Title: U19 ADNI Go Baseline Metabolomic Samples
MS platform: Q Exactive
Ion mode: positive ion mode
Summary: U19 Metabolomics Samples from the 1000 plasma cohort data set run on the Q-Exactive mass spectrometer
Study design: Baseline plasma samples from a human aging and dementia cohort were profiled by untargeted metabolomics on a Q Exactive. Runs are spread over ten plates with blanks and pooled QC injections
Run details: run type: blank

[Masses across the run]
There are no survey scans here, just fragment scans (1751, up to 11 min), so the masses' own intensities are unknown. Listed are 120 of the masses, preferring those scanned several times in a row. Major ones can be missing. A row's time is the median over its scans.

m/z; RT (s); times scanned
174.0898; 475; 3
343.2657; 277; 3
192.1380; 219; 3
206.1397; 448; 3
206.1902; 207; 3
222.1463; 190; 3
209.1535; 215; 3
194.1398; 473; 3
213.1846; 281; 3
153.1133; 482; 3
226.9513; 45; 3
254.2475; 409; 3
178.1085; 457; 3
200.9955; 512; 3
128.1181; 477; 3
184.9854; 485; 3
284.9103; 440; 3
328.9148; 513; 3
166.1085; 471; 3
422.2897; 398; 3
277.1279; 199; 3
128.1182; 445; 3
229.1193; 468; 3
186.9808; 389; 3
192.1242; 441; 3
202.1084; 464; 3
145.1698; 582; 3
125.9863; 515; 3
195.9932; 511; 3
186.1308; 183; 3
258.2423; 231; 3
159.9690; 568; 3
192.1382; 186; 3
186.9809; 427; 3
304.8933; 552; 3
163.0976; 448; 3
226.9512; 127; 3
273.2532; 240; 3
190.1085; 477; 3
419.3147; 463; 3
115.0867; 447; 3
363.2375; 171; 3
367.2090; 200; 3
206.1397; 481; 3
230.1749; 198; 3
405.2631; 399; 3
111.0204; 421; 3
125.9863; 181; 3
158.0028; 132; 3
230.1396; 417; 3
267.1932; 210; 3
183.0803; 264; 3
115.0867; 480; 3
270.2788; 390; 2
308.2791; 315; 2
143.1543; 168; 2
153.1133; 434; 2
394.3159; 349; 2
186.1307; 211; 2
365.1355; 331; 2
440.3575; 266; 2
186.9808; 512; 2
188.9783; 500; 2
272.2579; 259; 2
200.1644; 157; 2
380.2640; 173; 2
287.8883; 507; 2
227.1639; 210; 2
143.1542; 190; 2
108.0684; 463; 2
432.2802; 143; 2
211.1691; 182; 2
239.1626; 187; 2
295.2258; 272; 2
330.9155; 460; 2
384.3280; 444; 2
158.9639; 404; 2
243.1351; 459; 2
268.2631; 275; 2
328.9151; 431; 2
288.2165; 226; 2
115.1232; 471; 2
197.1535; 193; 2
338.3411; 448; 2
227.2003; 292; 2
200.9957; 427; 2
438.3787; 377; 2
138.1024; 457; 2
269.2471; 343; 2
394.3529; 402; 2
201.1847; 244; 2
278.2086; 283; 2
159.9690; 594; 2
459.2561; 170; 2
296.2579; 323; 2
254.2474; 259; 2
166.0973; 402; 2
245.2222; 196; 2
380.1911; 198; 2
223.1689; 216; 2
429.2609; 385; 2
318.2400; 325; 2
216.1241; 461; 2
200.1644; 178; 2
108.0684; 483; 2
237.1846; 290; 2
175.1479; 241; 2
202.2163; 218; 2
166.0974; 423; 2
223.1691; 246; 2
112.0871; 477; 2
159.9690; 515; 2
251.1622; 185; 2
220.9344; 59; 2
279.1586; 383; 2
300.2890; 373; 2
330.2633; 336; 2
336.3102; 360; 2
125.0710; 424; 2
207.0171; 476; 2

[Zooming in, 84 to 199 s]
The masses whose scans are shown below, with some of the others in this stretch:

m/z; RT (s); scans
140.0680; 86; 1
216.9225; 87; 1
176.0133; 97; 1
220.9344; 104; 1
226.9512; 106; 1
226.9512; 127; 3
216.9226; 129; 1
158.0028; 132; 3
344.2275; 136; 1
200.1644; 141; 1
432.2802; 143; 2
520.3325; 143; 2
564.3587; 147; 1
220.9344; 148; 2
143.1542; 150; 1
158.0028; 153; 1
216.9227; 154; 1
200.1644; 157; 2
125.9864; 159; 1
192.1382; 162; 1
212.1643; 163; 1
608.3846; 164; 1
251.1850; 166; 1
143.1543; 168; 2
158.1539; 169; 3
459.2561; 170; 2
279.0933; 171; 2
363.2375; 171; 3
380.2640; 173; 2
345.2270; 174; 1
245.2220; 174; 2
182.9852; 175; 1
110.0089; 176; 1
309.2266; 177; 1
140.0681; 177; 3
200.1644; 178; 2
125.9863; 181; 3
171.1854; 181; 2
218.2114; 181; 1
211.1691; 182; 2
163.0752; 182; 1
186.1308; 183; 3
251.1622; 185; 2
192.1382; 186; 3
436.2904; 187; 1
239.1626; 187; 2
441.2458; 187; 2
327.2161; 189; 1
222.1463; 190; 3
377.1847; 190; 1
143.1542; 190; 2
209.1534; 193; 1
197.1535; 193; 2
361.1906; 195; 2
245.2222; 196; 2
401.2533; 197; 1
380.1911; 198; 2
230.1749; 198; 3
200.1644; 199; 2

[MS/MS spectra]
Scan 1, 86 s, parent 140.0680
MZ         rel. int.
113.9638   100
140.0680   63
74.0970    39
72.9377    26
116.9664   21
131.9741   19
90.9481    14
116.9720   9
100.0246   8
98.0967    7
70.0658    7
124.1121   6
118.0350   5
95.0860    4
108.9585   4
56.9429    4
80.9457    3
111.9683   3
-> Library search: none. No confident formula. Low-mass fragments fit 70.0658 C4H8N+.

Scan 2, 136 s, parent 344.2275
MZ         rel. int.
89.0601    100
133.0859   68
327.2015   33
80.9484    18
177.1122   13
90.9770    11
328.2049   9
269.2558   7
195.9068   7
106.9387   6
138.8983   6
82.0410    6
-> [M+NH4]+ of C14H30O8: heptaethylene glycol, OCCOCCOCCOCCOCCOCCOCCO.
Possible structures for C14H30O8 [M+NH4]+ (probability): heptaethylene glycol, OCCOCCOCCOCCOCCOCCOCCO (0.93); something else (0.07)

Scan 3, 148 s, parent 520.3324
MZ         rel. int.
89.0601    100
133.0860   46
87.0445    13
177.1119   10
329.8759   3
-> [M+NH4]+ of undecaethylene glycol (C22H46O12); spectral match. OCCOCCOCCOCCOCCOCCOCCOCCOCCOCCOCCO

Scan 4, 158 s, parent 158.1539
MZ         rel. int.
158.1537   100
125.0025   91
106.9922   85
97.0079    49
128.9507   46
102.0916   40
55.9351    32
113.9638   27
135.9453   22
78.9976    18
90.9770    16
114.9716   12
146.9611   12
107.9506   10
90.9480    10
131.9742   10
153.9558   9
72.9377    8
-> Tentative composition C9H20NO+. Much of the strong signal is not assigned to this ion.

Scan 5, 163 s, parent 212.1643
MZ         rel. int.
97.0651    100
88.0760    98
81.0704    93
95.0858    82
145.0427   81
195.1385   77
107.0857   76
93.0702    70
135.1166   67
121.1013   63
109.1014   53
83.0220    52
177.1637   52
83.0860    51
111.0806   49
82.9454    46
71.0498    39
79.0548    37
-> Ion formula C12H22NO2+; adduct and structure open. A better scan would help confirm this.

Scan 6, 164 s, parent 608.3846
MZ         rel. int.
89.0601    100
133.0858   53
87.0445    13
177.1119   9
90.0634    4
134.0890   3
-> [M+NH4]+ of C26H54O14. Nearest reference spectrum HO-PEG13-OH, OCCOCCOCCOCCOCCOCCOCCOCCOCCOCCOCCOCCOCCO; the fit is partial, so an isomer is as likely.

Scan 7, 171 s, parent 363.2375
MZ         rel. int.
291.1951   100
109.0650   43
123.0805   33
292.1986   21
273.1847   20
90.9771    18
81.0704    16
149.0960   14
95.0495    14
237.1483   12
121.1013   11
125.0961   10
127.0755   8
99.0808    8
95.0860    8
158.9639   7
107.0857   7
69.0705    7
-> Ion C18H35O7+, likely [M+H]+ of C18H34O7; structure open.

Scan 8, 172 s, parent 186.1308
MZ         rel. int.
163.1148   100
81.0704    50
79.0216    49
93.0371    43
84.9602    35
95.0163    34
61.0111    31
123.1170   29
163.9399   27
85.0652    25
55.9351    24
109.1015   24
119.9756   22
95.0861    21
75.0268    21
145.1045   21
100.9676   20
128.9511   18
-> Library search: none. No confident formula. Low-mass fragments fit 123.1170 C9H15+, 109.1015 C8H13+, 95.0861 C7H11+, 81.0704 C6H9+.

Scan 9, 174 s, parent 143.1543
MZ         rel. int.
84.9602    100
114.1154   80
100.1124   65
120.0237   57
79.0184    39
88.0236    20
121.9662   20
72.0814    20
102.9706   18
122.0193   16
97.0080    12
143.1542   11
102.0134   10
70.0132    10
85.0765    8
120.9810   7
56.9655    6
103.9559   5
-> Ion C8H19N2+, likely [M+H]+ of C8H18N2; structure open. Much of the strong signal is not assigned to this ion.

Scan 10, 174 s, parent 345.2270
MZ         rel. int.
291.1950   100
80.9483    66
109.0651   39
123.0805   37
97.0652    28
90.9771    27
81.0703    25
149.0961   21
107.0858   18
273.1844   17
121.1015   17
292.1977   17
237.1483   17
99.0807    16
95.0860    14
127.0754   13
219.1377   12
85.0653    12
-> Appears at about the same time as scan 7, and the two masses fit one molecule, C18H34O7, as [M+H]+ there and [M+H-H2O]+ here. The ion is then C18H33O6+.

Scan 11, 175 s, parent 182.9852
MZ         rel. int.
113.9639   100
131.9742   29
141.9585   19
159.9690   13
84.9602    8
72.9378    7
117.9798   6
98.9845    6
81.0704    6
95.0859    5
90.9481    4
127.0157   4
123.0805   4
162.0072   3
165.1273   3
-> Reads as inorganic or metal-containing ion.

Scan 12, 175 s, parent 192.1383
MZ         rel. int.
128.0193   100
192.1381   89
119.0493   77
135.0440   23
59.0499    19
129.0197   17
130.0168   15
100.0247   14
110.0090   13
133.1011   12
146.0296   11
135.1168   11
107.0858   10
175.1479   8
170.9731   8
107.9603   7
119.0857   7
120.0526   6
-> Ion formula C12H18NO+; adduct and structure open.

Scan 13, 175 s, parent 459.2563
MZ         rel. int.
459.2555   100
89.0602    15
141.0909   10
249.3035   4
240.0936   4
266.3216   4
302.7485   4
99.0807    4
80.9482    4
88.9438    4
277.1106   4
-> Tentative composition C21H40NaO9+. Another ion of the same compound would help confirm this.

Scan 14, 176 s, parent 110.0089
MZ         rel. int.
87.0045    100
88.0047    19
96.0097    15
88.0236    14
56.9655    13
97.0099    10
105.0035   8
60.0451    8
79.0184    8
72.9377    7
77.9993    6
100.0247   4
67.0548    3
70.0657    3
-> Probably not a sample metabolite as such: magnesium adduct ion, MgC3H4NO2+.

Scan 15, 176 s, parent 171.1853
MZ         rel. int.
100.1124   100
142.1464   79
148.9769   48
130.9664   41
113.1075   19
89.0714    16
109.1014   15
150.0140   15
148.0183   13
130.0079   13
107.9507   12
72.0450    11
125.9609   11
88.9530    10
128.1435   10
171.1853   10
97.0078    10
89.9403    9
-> Ion C10H23N2+, likely [M+H]+ of C10H22N2; structure open.

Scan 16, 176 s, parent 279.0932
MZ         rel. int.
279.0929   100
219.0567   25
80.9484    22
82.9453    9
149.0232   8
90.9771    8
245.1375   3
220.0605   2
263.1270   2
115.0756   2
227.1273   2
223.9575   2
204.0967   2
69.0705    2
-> Ion formula C18H16OP+; adduct and structure open. A better scan would help confirm this.

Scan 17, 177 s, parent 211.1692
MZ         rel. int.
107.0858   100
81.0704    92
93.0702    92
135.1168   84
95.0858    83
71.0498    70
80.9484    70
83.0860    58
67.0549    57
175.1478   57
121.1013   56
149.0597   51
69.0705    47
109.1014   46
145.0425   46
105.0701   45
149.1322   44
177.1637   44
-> Ion C13H23O2+, likely [M+H]+ of C13H22O2; structure open.

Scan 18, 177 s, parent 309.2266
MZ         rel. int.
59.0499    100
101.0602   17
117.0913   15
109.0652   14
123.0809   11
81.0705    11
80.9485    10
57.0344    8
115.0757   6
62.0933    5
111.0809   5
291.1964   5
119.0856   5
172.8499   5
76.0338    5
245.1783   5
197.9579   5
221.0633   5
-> Ion C15H33O6+, likely [M+H]+ of C15H32O6; structure open.
Possible structures for C15H32O6 [M+H]+ (probability): PPG (5), CC(O)COC(C)COC(C)COC(C)COC(C)CO (0.38); CC(O)COC(C)COCC(C)OCC(C)OCC(C)O (0.04); something else (0.58)

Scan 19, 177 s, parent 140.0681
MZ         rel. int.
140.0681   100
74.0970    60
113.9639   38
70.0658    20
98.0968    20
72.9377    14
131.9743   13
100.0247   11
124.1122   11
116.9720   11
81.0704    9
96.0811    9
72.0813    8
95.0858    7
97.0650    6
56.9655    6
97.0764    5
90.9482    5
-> Tentative composition C5H11NNaO2+. The call may need more than this one scan. Much of the strong signal is not assigned to this ion.

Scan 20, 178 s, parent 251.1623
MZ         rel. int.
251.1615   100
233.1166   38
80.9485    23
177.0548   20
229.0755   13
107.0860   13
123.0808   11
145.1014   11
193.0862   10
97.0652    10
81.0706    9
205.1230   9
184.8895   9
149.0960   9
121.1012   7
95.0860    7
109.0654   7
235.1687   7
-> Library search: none. No confident formula. Low-mass fragments fit 149.0960 C10H13O+, 121.1012 C9H13+, 97.0652 C6H9O+, 95.0860 C7H11+.

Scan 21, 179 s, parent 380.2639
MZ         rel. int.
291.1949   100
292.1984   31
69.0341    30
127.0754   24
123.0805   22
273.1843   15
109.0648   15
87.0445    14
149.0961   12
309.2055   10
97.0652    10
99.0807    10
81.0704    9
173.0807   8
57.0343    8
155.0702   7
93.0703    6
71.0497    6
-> Comes out with scan 7, and together they fit one molecule, C18H34O7, as [M+H]+ there and [M+NH4]+ here. The ion is then C18H38NO7+.

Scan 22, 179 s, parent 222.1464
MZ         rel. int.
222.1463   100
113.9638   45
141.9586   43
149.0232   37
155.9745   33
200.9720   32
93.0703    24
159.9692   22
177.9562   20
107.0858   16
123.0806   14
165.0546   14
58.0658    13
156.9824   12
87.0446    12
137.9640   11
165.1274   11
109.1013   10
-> Ion formula C11H21NNaO2+; adduct and structure open. Another ion of the same compound would help confirm this. Much of the strong signal is not assigned to this ion.

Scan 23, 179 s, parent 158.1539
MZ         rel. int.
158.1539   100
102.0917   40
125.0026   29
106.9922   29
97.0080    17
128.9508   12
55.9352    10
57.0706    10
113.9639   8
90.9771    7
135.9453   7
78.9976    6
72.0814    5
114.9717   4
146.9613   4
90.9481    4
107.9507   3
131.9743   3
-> Ion formula C9H20NO+; adduct and structure open.

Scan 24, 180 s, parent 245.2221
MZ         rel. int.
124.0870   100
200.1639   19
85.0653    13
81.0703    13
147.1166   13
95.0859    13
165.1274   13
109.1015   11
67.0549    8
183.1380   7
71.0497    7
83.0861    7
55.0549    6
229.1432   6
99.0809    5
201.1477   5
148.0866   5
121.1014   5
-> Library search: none. No confident formula. Losses from the precursor: C2H7N to 200.1639. Low-mass fragments fit 99.0809 C6H11O+, 85.0653 C5H9O+, 83.0861 C6H11+, 71.0497 C4H7O+.

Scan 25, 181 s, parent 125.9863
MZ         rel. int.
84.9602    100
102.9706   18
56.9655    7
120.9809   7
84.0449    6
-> Probably not a sample metabolite as such: calcium adduct ion, CaC3H4NO2+.

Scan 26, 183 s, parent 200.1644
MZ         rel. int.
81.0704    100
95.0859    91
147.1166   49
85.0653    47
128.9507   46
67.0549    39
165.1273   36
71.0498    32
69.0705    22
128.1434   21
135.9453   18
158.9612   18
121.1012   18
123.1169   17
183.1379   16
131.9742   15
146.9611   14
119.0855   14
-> Ion formula C11H22NO2+; adduct and structure open.

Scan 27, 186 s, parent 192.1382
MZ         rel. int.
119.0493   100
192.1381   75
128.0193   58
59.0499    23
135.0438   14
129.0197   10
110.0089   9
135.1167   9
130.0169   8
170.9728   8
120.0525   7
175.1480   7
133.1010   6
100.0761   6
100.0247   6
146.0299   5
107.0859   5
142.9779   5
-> Ion formula C12H18NO+; adduct and structure open.

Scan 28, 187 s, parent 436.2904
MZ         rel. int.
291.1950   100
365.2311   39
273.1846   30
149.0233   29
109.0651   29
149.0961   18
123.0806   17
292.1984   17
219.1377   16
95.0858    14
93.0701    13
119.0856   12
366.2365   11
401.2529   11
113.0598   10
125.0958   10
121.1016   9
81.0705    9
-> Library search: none. No confident formula. Low-mass fragments fit 149.0961 C10H13O+, 149.0233 C8H5O3+, 123.0806 C8H11O+, 109.0651 C7H9O+, 95.0858 C7H11+.

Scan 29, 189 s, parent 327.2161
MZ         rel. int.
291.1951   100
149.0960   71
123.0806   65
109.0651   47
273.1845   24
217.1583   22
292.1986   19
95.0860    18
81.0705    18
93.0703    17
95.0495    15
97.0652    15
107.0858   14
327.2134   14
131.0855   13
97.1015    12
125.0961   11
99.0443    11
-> Ion C18H31O5+, likely [M+H]+ of C18H30O5; structure open.

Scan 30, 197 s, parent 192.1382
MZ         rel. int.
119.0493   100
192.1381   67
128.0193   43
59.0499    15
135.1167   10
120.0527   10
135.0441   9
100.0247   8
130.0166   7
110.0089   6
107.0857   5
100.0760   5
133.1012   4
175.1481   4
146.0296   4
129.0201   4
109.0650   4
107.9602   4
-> Ion formula C12H18NO+; adduct and structure open.

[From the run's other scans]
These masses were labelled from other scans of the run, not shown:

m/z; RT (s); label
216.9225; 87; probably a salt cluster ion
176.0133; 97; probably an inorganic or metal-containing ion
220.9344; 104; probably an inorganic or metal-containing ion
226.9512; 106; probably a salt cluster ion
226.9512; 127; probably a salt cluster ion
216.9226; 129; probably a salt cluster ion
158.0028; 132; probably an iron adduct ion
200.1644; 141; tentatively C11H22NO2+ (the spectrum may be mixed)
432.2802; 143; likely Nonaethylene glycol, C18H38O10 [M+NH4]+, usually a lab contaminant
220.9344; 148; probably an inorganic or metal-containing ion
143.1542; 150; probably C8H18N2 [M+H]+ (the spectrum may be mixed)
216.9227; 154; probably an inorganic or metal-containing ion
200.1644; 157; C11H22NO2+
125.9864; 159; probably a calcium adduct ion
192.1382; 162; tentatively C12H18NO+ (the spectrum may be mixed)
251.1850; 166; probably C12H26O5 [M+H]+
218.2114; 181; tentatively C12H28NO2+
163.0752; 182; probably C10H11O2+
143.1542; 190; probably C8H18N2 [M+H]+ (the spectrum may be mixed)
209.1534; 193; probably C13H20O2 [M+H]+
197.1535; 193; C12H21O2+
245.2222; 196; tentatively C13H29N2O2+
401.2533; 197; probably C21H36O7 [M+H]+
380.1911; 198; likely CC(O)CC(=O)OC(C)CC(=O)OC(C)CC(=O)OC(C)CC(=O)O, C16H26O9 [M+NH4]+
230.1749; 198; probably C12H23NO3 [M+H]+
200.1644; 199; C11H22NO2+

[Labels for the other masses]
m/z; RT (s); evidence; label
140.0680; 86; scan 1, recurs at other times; not assigned (perhaps background, or a peak's tail)
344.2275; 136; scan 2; heptaethylene glycol, C14H30O8 [M+NH4]+, usually a lab contaminant
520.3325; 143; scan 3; putatively undecaethylene glycol, C22H46O12 [M+NH4]+, usually a lab contaminant
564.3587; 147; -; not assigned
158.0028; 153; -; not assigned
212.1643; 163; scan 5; probably C12H22NO2+
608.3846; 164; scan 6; tentatively HO-PEG13-OH or an isomer, C26H54O14 [M+NH4]+, usually a lab contaminant
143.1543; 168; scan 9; probably C8H18N2 [M+H]+ (the spectrum may be mixed)
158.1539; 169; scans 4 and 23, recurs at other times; tentatively C9H20NO+ (the spectrum may be mixed) (perhaps background, or a peak's tail)
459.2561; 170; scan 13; tentatively C21H40NaO9+
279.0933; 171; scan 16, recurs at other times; probably C18H16OP+ (perhaps background, or a peak's tail)
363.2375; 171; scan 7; probably C18H34O7 [M+H]+
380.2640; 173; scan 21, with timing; probably [M+NH4]+ of the molecule that gives 363.2375 (C18H34O7)
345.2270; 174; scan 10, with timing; probably [M+H-H2O]+ of the molecule that gives 363.2375 (C18H34O7)
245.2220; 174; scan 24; not assigned
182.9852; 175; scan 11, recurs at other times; probably an inorganic or metal-containing ion (perhaps background, or a peak's tail)
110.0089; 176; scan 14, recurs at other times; probably a magnesium adduct ion (perhaps background, or a peak's tail)
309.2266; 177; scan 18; probably C15H32O6 [M+H]+
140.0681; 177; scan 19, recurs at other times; tentatively C5H11NNaO2+ (the spectrum may be mixed) (perhaps background, or a peak's tail)
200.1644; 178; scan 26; C11H22NO2+
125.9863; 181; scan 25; probably a calcium adduct ion
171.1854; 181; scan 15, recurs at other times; probably C10H22N2 [M+H]+ (perhaps background, or a peak's tail)
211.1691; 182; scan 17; probably C13H22O2 [M+H]+
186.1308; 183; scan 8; not assigned
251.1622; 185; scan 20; not assigned
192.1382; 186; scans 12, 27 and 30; probably C12H18NO+
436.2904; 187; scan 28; not assigned
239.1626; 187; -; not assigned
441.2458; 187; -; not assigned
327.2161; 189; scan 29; probably C18H30O5 [M+H]+
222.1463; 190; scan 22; probably C11H21NNaO2+ (the spectrum may be mixed)
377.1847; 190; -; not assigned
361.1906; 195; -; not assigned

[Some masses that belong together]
- At 171 s, 3 masses probably come from one molecule, C18H34O7: 363.2375 [M+H]+, 380.2640 [M+NH4]+ and 345.2270 [M+H-H2O]+.